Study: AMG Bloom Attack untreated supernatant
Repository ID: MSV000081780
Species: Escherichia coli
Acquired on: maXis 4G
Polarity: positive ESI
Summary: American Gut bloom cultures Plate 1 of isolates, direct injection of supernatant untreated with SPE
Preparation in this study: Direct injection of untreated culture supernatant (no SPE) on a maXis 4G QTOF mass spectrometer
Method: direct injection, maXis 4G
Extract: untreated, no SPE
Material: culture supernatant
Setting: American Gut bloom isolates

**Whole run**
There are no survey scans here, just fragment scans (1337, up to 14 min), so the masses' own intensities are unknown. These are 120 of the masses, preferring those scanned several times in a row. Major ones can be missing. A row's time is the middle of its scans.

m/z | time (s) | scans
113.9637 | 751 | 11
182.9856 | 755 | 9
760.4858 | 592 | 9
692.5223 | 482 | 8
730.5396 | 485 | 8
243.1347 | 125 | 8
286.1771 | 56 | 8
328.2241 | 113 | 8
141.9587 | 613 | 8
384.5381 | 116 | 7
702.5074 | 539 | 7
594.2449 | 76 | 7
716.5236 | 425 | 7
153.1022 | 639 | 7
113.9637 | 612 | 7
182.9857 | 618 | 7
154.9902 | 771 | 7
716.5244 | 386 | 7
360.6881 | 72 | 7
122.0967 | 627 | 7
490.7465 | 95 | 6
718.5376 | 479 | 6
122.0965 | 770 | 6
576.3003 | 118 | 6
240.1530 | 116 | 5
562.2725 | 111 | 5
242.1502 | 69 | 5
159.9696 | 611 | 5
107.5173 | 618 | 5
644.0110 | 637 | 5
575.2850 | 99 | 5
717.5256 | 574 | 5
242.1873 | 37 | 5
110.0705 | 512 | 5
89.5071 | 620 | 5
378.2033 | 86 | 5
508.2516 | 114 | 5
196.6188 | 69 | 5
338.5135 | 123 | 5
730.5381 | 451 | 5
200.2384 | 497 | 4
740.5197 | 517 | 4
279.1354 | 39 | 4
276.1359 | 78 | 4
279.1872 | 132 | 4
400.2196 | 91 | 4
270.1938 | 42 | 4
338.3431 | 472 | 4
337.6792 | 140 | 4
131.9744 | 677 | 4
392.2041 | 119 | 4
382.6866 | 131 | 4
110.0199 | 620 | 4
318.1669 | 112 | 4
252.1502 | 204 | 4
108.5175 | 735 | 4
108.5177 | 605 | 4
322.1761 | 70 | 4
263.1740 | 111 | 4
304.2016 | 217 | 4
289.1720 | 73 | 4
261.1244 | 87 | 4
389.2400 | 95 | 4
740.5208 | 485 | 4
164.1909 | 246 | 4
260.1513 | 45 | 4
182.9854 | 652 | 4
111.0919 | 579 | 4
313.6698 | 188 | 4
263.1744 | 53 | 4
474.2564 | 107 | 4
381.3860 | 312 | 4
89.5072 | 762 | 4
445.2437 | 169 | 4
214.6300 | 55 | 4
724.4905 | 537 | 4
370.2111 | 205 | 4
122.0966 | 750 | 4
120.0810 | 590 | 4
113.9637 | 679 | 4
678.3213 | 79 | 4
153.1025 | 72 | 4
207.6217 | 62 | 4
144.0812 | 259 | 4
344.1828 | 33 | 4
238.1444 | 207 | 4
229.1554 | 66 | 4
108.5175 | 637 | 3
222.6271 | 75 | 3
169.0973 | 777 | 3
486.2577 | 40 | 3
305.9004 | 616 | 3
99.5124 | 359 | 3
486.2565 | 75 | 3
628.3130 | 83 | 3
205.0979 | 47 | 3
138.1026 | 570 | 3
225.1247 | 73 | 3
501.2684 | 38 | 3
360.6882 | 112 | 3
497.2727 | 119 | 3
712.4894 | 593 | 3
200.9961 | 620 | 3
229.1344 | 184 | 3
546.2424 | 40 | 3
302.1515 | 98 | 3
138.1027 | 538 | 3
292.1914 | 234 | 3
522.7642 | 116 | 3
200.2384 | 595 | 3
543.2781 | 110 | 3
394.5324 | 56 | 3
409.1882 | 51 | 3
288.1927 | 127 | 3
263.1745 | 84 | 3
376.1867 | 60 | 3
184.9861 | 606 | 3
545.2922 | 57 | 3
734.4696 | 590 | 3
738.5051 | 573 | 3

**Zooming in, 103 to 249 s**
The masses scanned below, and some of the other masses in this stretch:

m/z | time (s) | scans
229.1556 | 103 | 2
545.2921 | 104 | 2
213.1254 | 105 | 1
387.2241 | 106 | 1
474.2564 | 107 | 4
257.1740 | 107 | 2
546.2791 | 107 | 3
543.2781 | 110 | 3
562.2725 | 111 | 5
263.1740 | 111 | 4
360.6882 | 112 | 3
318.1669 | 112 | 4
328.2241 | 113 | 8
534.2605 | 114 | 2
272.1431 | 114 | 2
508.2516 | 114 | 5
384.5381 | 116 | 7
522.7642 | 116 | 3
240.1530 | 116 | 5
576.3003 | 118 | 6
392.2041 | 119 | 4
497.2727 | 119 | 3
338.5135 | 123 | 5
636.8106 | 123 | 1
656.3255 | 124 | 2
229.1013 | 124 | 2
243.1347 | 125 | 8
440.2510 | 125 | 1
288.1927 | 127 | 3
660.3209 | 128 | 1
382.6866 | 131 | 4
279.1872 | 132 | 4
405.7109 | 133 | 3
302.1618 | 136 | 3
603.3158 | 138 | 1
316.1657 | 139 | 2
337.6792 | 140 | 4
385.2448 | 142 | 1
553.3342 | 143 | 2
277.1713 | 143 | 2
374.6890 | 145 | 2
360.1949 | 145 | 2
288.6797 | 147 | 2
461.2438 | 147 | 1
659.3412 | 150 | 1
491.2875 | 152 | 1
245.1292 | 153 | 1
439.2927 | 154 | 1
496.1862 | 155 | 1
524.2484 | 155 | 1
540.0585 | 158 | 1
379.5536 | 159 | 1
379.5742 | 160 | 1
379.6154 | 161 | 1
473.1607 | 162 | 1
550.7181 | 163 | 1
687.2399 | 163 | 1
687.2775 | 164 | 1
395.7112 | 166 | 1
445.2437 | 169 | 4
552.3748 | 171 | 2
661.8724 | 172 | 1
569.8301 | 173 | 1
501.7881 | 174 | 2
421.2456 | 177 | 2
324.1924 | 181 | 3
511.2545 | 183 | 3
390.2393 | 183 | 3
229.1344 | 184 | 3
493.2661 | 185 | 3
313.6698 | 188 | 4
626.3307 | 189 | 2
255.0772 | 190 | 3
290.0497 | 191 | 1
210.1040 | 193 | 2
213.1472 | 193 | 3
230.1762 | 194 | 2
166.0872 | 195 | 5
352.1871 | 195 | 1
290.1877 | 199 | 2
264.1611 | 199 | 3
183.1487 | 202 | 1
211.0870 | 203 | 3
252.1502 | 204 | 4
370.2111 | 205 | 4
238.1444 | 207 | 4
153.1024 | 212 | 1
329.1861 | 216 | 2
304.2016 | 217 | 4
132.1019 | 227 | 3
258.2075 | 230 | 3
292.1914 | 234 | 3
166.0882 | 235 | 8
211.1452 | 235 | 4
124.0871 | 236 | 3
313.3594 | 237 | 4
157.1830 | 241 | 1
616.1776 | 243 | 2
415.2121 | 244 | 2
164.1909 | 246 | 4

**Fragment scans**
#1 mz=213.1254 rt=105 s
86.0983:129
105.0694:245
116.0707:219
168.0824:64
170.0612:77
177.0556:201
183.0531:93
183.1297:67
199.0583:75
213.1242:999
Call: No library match. Formula: undetermined. Small ions: 116.0707 C5H10NO2+, 105.0694 C8H9+.

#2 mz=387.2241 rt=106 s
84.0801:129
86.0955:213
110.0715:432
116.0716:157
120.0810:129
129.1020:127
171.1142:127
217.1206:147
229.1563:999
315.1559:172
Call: Tentative composition C17H31N4O6+.
Assigned peaks:
315.1559 C14H23N2O6+ (C3H8N2 lost)
229.1563 C11H21N2O3+
129.1020 C6H13N2O+
120.0810 C8H10N+
116.0716 C5H10NO2+
110.0715 C5H8N3+
86.0955 C5H12N+
84.0801 C5H10N+

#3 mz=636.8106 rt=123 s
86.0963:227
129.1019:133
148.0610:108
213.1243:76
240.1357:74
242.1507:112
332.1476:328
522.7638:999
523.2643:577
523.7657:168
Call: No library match. Formula: undetermined. Small ions: 86.0963 C5H12N+. Possible markers: 86.0963 (leucine or isoleucine immonium).

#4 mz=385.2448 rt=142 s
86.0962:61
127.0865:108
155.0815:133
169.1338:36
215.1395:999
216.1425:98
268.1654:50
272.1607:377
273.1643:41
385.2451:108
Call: Ion formula C18H33N4O5+; adduct and structure open. Likely class: Polypeptides. May be an in-source fragment.
Assigned peaks:
385.2451 C18H33N4O5+ (precursor)
272.1607 C12H22N3O4+
268.1654 C13H22N3O3+
215.1395 C10H19N2O3+
155.0815 C7H11N2O2+
127.0865 C6H11N2O+
86.0962 C5H12N+

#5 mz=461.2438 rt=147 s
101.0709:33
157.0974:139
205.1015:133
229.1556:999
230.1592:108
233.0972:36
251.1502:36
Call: Ion formula C20H37N4O6S+; adduct and structure open. Likely class: Carboxylic acids and derivatives.
Assigned peaks:
229.1556 C11H21N2O3+
157.0974 C7H13N2O2+

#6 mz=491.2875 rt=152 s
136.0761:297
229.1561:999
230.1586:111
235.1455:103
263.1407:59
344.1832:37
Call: Ion C25H39N4O6+, likely [M+H]+ of C25H38N4O6; structure open. Likely class: Carboxylic acids and derivatives.
Assigned peaks:
263.1407 C14H19N2O3+
235.1455 C13H19N2O2+
229.1561 C11H21N2O3+
136.0761 C8H10NO+
Chance of each structure for C25H38N4O6 [M+H]+:
tyrosyl-l-valyl-l-prolyl-l-leucine, CC(C)CC(NC(=O)C1CCCN1C(=O)C(NC(=O)C(N)Cc1ccc(O)cc1)C(C)C)C(=O)O (46%)
CCC(C)C(NC(=O)C1CCCN1C(=O)C(NC(=O)C(N)Cc1ccc(O)cc1)C(C)C)C(=O)O (in silico) (9%)
other (45%)

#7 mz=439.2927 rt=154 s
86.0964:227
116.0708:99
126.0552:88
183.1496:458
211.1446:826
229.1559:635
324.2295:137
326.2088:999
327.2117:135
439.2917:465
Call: Ion C22H39N4O5+, likely [M+H]+ of C22H38N4O5; structure open. Likely class: Polypeptides.
Assigned peaks:
439.2917 C22H39N4O5+ (precursor)
326.2088 C16H28N3O4+
324.2295 C17H30N3O3+
229.1559 C11H21N2O3+
211.1446 C11H19N2O2+
183.1496 C10H19N2O+
126.0552 C6H8NO2+
116.0708 C5H10NO2+
86.0964 C5H12N+
Chance of each structure for C22H38N4O5 [M+H]+:
CC(C)CC(N)C(=O)N1CCCC1C(=O)N1CCCC1C(=O)NC(CC(C)C)C(=O)O (9%)
CCC(C)C(N)C(=O)N1CCCC1C(=O)N1CCCC1C(=O)NC(CC(C)C)C(=O)O (in silico) (7%)
CCC(C)C(NC(=O)C1CCCN1C(=O)C1CCCN1C(=O)C(N)CC(C)C)C(=O)O (in silico) (4%)
CCC(C)C(N)C(=O)N1CCCC1C(=O)N1CCCC1C(=O)NC(C(=O)O)C(C)CC (in silico) (4%)
other (76%)

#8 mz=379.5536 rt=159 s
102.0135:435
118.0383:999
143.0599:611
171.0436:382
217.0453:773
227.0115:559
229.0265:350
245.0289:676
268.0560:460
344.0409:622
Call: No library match. Formula: undetermined. Small ions: 143.0599 C9H7N2+.

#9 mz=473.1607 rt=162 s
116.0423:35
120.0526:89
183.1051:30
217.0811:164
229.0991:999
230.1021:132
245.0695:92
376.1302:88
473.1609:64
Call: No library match. Formula: undetermined.

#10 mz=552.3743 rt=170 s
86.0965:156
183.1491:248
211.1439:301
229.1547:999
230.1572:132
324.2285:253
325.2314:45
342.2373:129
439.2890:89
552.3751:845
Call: Ion C28H50N5O6+, likely [M+H]+ of C28H49N5O6; structure open. Likely class: Carboxylic acids and derivatives.
Assigned peaks:
552.3751 C28H50N5O6+ (precursor)
439.2890 C22H39N4O5+
342.2373 C17H32N3O4+
324.2285 C17H30N3O3+
229.1547 C11H21N2O3+
211.1439 C11H19N2O2+
183.1491 C10H19N2O+
86.0965 C5H12N+
Chance of each structure for C28H49N5O6 [M+H]+:
CC(C)CC(N)C(=O)N1CCCC1C(=O)NC(CC(C)C)C(=O)N1CCCC1C(=O)NC(CC(C)C)C(=O)O (33%)
CCC(C)C(N)C(=O)N1CCCC1C(=O)NC(C(=O)N1CCCC1C(=O)NC(C(=O)O)C(C)CC)C(C)CC (in silico) (10%)
other (57%)

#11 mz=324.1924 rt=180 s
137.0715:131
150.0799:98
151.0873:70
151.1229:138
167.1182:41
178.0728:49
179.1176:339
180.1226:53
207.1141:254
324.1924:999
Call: Ion C16H26N3O4+, likely [M+H]+ of C16H25N3O4; structure open. Likely class: Carboxylic acids and derivatives.
Assigned peaks:
324.1924 C16H26N3O4+ (precursor)
207.1141 C11H15N2O2+
179.1176 C10H15N2O+
178.0728 C9H10N2O2+•
167.1182 C9H15N2O+
151.1229 C9H15N2+
151.0873 C8H11N2O+
150.0799 C8H10N2O+•
137.0715 C7H9N2O+

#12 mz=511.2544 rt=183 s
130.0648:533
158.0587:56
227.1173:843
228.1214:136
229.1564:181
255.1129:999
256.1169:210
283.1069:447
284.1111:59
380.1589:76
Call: Ion C27H35N4O6+, likely [M+H]+ of C27H34N4O6; structure open.
Assigned peaks:
380.1589 C21H22N3O4+
283.1069 C16H15N2O3+
255.1129 C15H15N2O2+
229.1564 C11H21N2O3+
227.1173 C14H15N2O+
130.0648 C9H8N+

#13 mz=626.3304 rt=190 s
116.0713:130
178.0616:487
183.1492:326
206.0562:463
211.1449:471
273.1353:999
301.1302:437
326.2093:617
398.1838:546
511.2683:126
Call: Ion C31H44N7O7+, likely [M+H]+ of C31H43N7O7; structure open. Likely class: Carboxylic acids and derivatives.
Assigned peaks:
398.1838 C20H24N5O4+
273.1353 C14H17N4O2+
211.1449 C11H19N2O2+
206.0562 C9H8N3O3+
183.1492 C10H19N2O+
178.0616 C8H8N3O2+
116.0713 C5H10NO2+

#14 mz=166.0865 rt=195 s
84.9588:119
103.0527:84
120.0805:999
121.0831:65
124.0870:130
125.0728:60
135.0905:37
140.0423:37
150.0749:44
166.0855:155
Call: Ion formula C9H12NO2+; adduct and structure open. This scan alone may not settle the call.
Assigned peaks:
166.0855 C9H12NO2+ (precursor)
120.0805 C8H10N+ (CH2O2 lost)
Chance of each structure:
Cinnamic acid, O=C(O)C=Cc1ccccc1 as [M+NH4]+ (26%)
Phenylalanine, NC(Cc1ccccc1)C(=O)O as [M+H]+ (11%)
other (63%)

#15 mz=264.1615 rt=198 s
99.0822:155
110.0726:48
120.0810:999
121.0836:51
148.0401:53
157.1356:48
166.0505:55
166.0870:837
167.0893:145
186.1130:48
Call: Formula C15H21NO3, ion [M+H]+. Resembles Phe-C6:0 (CCCCCC(=O)NC(Cc1ccccc1)C(=O)O) but not peak for peak; possibly an isomer.
Assigned peaks:
166.0870 C9H12NO2+ (C6H10O lost)
120.0810 C8H10N+

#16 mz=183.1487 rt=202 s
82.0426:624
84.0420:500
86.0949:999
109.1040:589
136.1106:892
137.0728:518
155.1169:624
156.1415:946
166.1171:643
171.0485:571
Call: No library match. Formula: undetermined. Losses from the precursor: C2H4 to 155.1169.

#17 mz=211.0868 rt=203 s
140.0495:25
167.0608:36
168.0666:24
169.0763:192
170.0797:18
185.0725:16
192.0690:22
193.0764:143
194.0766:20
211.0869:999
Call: Level 3: C13H10N2O | [M+H]+ | 1-acetyl beta carboline or isomer | CC(=O)c1nccc2c1[nH]c1ccccc12. Compound class: Alkaloids and derivatives > Harmala alkaloids.
Assigned peaks:
211.0869 C13H11N2O+ (precursor)
193.0764 C13H9N2+ (H2O lost)
169.0763 C11H9N2+ (C2H2O lost)
167.0608 C11H7N2+ (C2H4O lost)

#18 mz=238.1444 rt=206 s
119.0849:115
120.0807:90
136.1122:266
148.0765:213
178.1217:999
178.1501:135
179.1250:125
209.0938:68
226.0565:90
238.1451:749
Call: Ion C13H20NO3+, likely [M+H]+ of C13H19NO3; structure open. This scan alone may not settle the call.
Assigned peaks:
238.1451 C13H20NO3+ (precursor)
178.1217 C11H16NO+ (C2H4O2 lost)
148.0765 C9H10NO+ (C4H10O2 lost)
136.1122 C9H14N+
120.0807 C8H10N+
119.0849 C9H11+

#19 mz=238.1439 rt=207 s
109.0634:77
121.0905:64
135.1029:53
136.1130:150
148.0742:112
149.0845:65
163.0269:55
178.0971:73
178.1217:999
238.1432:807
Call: Ion C13H20NO3+, likely [M+H]+ of C13H19NO3; structure open. This scan alone may not settle the call.
Assigned peaks:
238.1432 C13H20NO3+ (precursor)
178.1217 C11H16NO+ (C2H4O2 lost)
136.1130 C9H14N+

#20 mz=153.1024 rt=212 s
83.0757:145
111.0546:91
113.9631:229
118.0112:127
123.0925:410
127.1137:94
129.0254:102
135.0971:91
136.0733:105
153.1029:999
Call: Ion C8H13N2O+, likely [M+H]+ of C8H12N2O; structure open.

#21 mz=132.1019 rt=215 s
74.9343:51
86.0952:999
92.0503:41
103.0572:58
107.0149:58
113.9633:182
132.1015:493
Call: Ion formula C6H14NO2+; adduct and structure open. This scan alone may not settle the call.

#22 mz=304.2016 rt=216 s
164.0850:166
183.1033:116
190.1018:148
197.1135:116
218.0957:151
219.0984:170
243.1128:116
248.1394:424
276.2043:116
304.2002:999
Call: Tentative composition C17H26N3O2+. This scan alone may not settle the call.

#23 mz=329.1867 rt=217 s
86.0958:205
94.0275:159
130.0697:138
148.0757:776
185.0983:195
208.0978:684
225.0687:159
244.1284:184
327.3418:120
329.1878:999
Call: Ion C19H25N2O3+, likely [M+H]+ of C19H24N2O3; structure open.

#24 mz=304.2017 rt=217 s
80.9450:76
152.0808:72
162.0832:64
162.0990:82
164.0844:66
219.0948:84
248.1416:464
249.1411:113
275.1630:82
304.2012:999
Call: Tentative composition C17H26N3O2+. This scan alone may not settle the call.

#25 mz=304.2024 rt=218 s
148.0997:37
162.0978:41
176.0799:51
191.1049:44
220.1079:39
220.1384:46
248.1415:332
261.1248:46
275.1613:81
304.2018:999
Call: Tentative composition C17H26N3O2+.

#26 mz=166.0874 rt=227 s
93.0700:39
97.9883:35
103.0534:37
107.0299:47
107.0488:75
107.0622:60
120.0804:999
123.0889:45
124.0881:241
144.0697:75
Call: Ion C9H12NO2+, likely [M+H]+ of C9H11NO2; structure open. This scan alone may not settle the call.
Assigned peaks:
120.0804 C8H10N+ (CH2O2 lost)
107.0488 C7H7O+ (C2H5NO lost)
Chance of each structure:
Phenylalanine, NC(Cc1ccccc1)C(=O)O as [M+H]+ (17%)
Cinnamic acid, O=C(O)C=Cc1ccccc1 as [M+NH4]+ (4%)
other (79%)

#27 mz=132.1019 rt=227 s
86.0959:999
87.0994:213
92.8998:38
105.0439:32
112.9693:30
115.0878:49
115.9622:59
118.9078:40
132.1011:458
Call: Ion formula C6H14NO2+; adduct and structure open. Likely class: Carboxylic acids and derivatives. May be an in-source fragment.
Assigned peaks:
132.1011 C6H14NO2+ (precursor)
86.0959 C5H12N+ (CH2O2 lost)

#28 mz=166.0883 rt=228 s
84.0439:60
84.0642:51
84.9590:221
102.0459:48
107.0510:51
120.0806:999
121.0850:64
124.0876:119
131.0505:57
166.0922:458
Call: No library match. Formula: undetermined.

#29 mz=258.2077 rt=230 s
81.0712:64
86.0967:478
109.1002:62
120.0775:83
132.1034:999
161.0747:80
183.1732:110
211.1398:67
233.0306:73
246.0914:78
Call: Ion formula C14H28NO3+; adduct and structure open. This scan alone may not settle the call. Much of the strong signal is not assigned to this ion.

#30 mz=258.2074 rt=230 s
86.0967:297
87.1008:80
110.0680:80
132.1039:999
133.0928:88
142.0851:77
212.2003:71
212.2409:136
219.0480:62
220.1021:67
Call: Ion formula C14H28NO3+; adduct and structure open. Much of the strong signal is not assigned to this ion.

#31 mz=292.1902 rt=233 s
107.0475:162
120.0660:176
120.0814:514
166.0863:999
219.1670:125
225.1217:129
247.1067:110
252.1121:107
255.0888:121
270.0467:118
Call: [M+H]+ of C17H25NO3; probably Phe-C8:0, CCCCCCCC(=O)NC(Cc1ccccc1)C(=O)O or a near isomer. Likely class: Carboxylic acids and derivatives.
Assigned peaks:
166.0863 C9H12NO2+
120.0814 C8H10N+
120.0660 C4H10NO3+
Chance of each structure for C17H25NO3 [M+H]+:
Phe-C8:0, CCCCCCCC(=O)NC(Cc1ccccc1)C(=O)O (43%)
CC(C)CCCCC(=O)NC(Cc1ccccc1)C(=O)O (in silico) (3%)
other (54%)

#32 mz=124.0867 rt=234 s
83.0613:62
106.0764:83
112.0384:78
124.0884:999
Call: Ion formula C6H10N3+; adduct and structure open. This scan alone may not settle the call.

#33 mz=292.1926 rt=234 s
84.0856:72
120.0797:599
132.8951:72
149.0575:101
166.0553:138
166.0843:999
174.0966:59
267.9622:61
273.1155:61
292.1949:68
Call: Ion formula C17H26NO3+; adduct and structure open. This scan alone may not settle the call. Much of the strong signal is not assigned to this ion.

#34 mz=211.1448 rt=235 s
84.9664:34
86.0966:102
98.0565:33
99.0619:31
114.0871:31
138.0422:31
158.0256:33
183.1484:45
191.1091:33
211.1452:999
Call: [M+H]+ of C11H18N2O2; a weak lead is Cyclo(proline-leucine), CC(C)CC1NC(=O)C2CCCN2C1=O or something close to it.

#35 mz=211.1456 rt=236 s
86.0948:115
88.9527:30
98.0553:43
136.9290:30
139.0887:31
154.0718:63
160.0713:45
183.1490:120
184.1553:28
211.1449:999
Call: Ion formula C11H19N2O2+; adduct and structure open. This scan alone may not settle the call.

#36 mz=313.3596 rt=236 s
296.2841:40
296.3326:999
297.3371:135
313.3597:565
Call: Tentative composition C20H45N2+. Likely class: Organonitrogen compounds.
Assigned peaks:
313.3597 C20H45N2+ (precursor)
296.3326 C20H42N+ (NH3 lost)

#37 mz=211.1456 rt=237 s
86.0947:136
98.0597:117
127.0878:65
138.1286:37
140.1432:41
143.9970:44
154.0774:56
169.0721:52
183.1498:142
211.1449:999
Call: Tentative composition C11H19N2O2+.

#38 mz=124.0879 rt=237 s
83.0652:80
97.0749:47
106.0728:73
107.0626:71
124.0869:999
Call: Tentative composition C6H10N3+.

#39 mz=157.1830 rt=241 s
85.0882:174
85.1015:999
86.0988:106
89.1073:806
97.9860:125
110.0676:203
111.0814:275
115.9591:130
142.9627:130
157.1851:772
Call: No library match. Formula: undetermined. Small ions: 85.1015 C6H13+.

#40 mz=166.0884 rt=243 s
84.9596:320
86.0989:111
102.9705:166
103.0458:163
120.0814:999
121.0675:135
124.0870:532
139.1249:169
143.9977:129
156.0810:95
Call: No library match. Formula: undetermined. Losses from the precursor: CH3NO to 121.0675. Small ions: 120.0814 C8H10N+. Possible markers: 120.0814 (phenylalanine immonium).

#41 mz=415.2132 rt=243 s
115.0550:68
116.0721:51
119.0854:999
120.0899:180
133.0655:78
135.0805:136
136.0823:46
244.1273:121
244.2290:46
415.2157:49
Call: Ion C24H31O6+, likely [M+H]+ of C24H30O6; structure open.
Assigned peaks:
415.2157 C24H31O6+ (precursor)
135.0805 C9H11O+
133.0655 C9H9O+
119.0854 C9H11+
115.0550 C9H7+

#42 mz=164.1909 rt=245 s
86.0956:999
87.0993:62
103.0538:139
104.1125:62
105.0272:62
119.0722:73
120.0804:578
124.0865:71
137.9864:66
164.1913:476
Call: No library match. Formula: undetermined.

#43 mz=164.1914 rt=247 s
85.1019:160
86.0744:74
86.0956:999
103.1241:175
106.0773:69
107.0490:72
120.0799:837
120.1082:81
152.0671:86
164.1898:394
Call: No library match. Formula: undetermined.

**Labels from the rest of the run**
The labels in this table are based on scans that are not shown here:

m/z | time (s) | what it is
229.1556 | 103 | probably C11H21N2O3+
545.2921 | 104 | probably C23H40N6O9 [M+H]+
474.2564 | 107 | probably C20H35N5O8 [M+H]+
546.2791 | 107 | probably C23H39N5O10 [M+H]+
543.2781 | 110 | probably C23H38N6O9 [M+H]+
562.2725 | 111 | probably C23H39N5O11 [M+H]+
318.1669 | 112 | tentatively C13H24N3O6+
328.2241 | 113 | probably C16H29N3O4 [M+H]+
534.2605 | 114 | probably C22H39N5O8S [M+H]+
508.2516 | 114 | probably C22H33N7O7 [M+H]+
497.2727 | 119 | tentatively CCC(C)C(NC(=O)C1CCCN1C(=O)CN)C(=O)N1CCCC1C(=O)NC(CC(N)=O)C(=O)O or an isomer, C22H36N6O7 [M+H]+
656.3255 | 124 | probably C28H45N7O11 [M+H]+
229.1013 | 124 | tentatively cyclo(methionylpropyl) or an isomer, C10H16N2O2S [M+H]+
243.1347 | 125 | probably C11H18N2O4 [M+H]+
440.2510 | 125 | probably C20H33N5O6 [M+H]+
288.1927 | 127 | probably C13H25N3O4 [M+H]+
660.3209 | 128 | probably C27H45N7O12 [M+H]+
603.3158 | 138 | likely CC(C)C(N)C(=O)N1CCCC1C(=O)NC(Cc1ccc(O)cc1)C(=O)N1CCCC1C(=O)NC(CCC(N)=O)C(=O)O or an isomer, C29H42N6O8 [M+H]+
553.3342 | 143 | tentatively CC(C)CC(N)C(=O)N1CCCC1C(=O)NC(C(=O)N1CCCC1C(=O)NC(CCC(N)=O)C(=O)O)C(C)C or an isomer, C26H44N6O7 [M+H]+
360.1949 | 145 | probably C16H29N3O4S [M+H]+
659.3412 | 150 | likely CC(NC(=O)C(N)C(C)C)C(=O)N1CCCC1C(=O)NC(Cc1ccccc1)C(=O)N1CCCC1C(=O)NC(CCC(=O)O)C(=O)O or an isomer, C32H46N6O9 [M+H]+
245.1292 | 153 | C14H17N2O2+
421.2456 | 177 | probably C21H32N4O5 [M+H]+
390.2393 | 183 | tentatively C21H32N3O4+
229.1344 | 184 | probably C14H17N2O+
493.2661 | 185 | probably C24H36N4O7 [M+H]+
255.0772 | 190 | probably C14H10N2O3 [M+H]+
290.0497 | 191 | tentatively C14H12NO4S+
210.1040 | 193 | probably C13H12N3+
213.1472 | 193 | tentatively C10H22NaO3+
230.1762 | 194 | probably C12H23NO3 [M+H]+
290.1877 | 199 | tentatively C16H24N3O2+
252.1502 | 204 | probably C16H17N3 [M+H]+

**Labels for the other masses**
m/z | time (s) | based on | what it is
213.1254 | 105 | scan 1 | unknown
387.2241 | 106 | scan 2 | tentatively C17H31N4O6+
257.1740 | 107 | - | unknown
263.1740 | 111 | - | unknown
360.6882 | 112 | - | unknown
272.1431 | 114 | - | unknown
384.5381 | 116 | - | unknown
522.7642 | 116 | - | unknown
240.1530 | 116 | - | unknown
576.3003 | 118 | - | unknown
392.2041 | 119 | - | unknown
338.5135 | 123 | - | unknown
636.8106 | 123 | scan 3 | unknown
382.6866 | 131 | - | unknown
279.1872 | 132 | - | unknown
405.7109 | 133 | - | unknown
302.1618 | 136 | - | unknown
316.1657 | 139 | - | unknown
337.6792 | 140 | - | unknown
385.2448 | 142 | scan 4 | C18H33N4O5+
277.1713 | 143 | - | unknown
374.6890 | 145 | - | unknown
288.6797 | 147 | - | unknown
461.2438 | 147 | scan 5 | C20H37N4O6S+
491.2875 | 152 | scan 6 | probably C25H38N4O6 [M+H]+
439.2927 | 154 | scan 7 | probably C22H38N4O5 [M+H]+
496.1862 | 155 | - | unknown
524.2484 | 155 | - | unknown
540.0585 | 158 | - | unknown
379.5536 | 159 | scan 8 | unknown
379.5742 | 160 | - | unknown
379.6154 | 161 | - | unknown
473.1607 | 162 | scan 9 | unknown
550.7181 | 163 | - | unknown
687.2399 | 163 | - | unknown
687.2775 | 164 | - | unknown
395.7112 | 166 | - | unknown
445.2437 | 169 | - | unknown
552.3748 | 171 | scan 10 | probably C28H49N5O6 [M+H]+
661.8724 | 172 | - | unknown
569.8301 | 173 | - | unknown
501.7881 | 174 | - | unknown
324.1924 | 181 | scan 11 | probably C16H25N3O4 [M+H]+
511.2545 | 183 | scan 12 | probably C27H34N4O6 [M+H]+
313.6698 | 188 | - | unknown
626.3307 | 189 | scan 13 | probably C31H43N7O7 [M+H]+
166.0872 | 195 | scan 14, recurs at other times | probably C9H12NO2+ (perhaps background, or a peak's tail)
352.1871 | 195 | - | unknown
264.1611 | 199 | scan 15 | tentatively Phe-C6:0 or an isomer, C15H21NO3 [M+H]+
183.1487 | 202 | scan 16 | unknown
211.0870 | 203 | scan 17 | tentatively 1-acetyl beta carboline or an isomer, C13H10N2O [M+H]+
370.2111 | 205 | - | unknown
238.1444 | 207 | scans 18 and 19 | probably C13H19NO3 [M+H]+
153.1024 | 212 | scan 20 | probably C8H12N2O [M+H]+
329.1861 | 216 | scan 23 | probably C19H24N2O3 [M+H]+
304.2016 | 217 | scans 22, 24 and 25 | tentatively C17H26N3O2+
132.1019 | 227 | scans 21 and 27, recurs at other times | probably C6H14NO2+ (perhaps background, or a peak's tail)
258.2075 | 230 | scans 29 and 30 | probably C14H28NO3+ (the spectrum may be mixed)
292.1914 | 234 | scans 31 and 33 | likely Phe-C8:0 or an isomer, C17H25NO3 [M+H]+
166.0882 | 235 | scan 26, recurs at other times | probably C9H11NO2 [M+H]+ (perhaps background, or a peak's tail)
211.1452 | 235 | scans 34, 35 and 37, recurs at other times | tentatively Cyclo(proline-leucine) or an isomer, C11H18N2O2 [M+H]+ (perhaps background, or a peak's tail)
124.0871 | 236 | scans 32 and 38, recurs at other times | probably C6H10N3+ (perhaps background, or a peak's tail)
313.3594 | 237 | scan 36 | tentatively C20H45N2+
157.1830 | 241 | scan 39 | unknown
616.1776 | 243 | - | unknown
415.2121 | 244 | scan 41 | probably C24H30O6 [M+H]+
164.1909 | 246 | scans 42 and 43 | unknown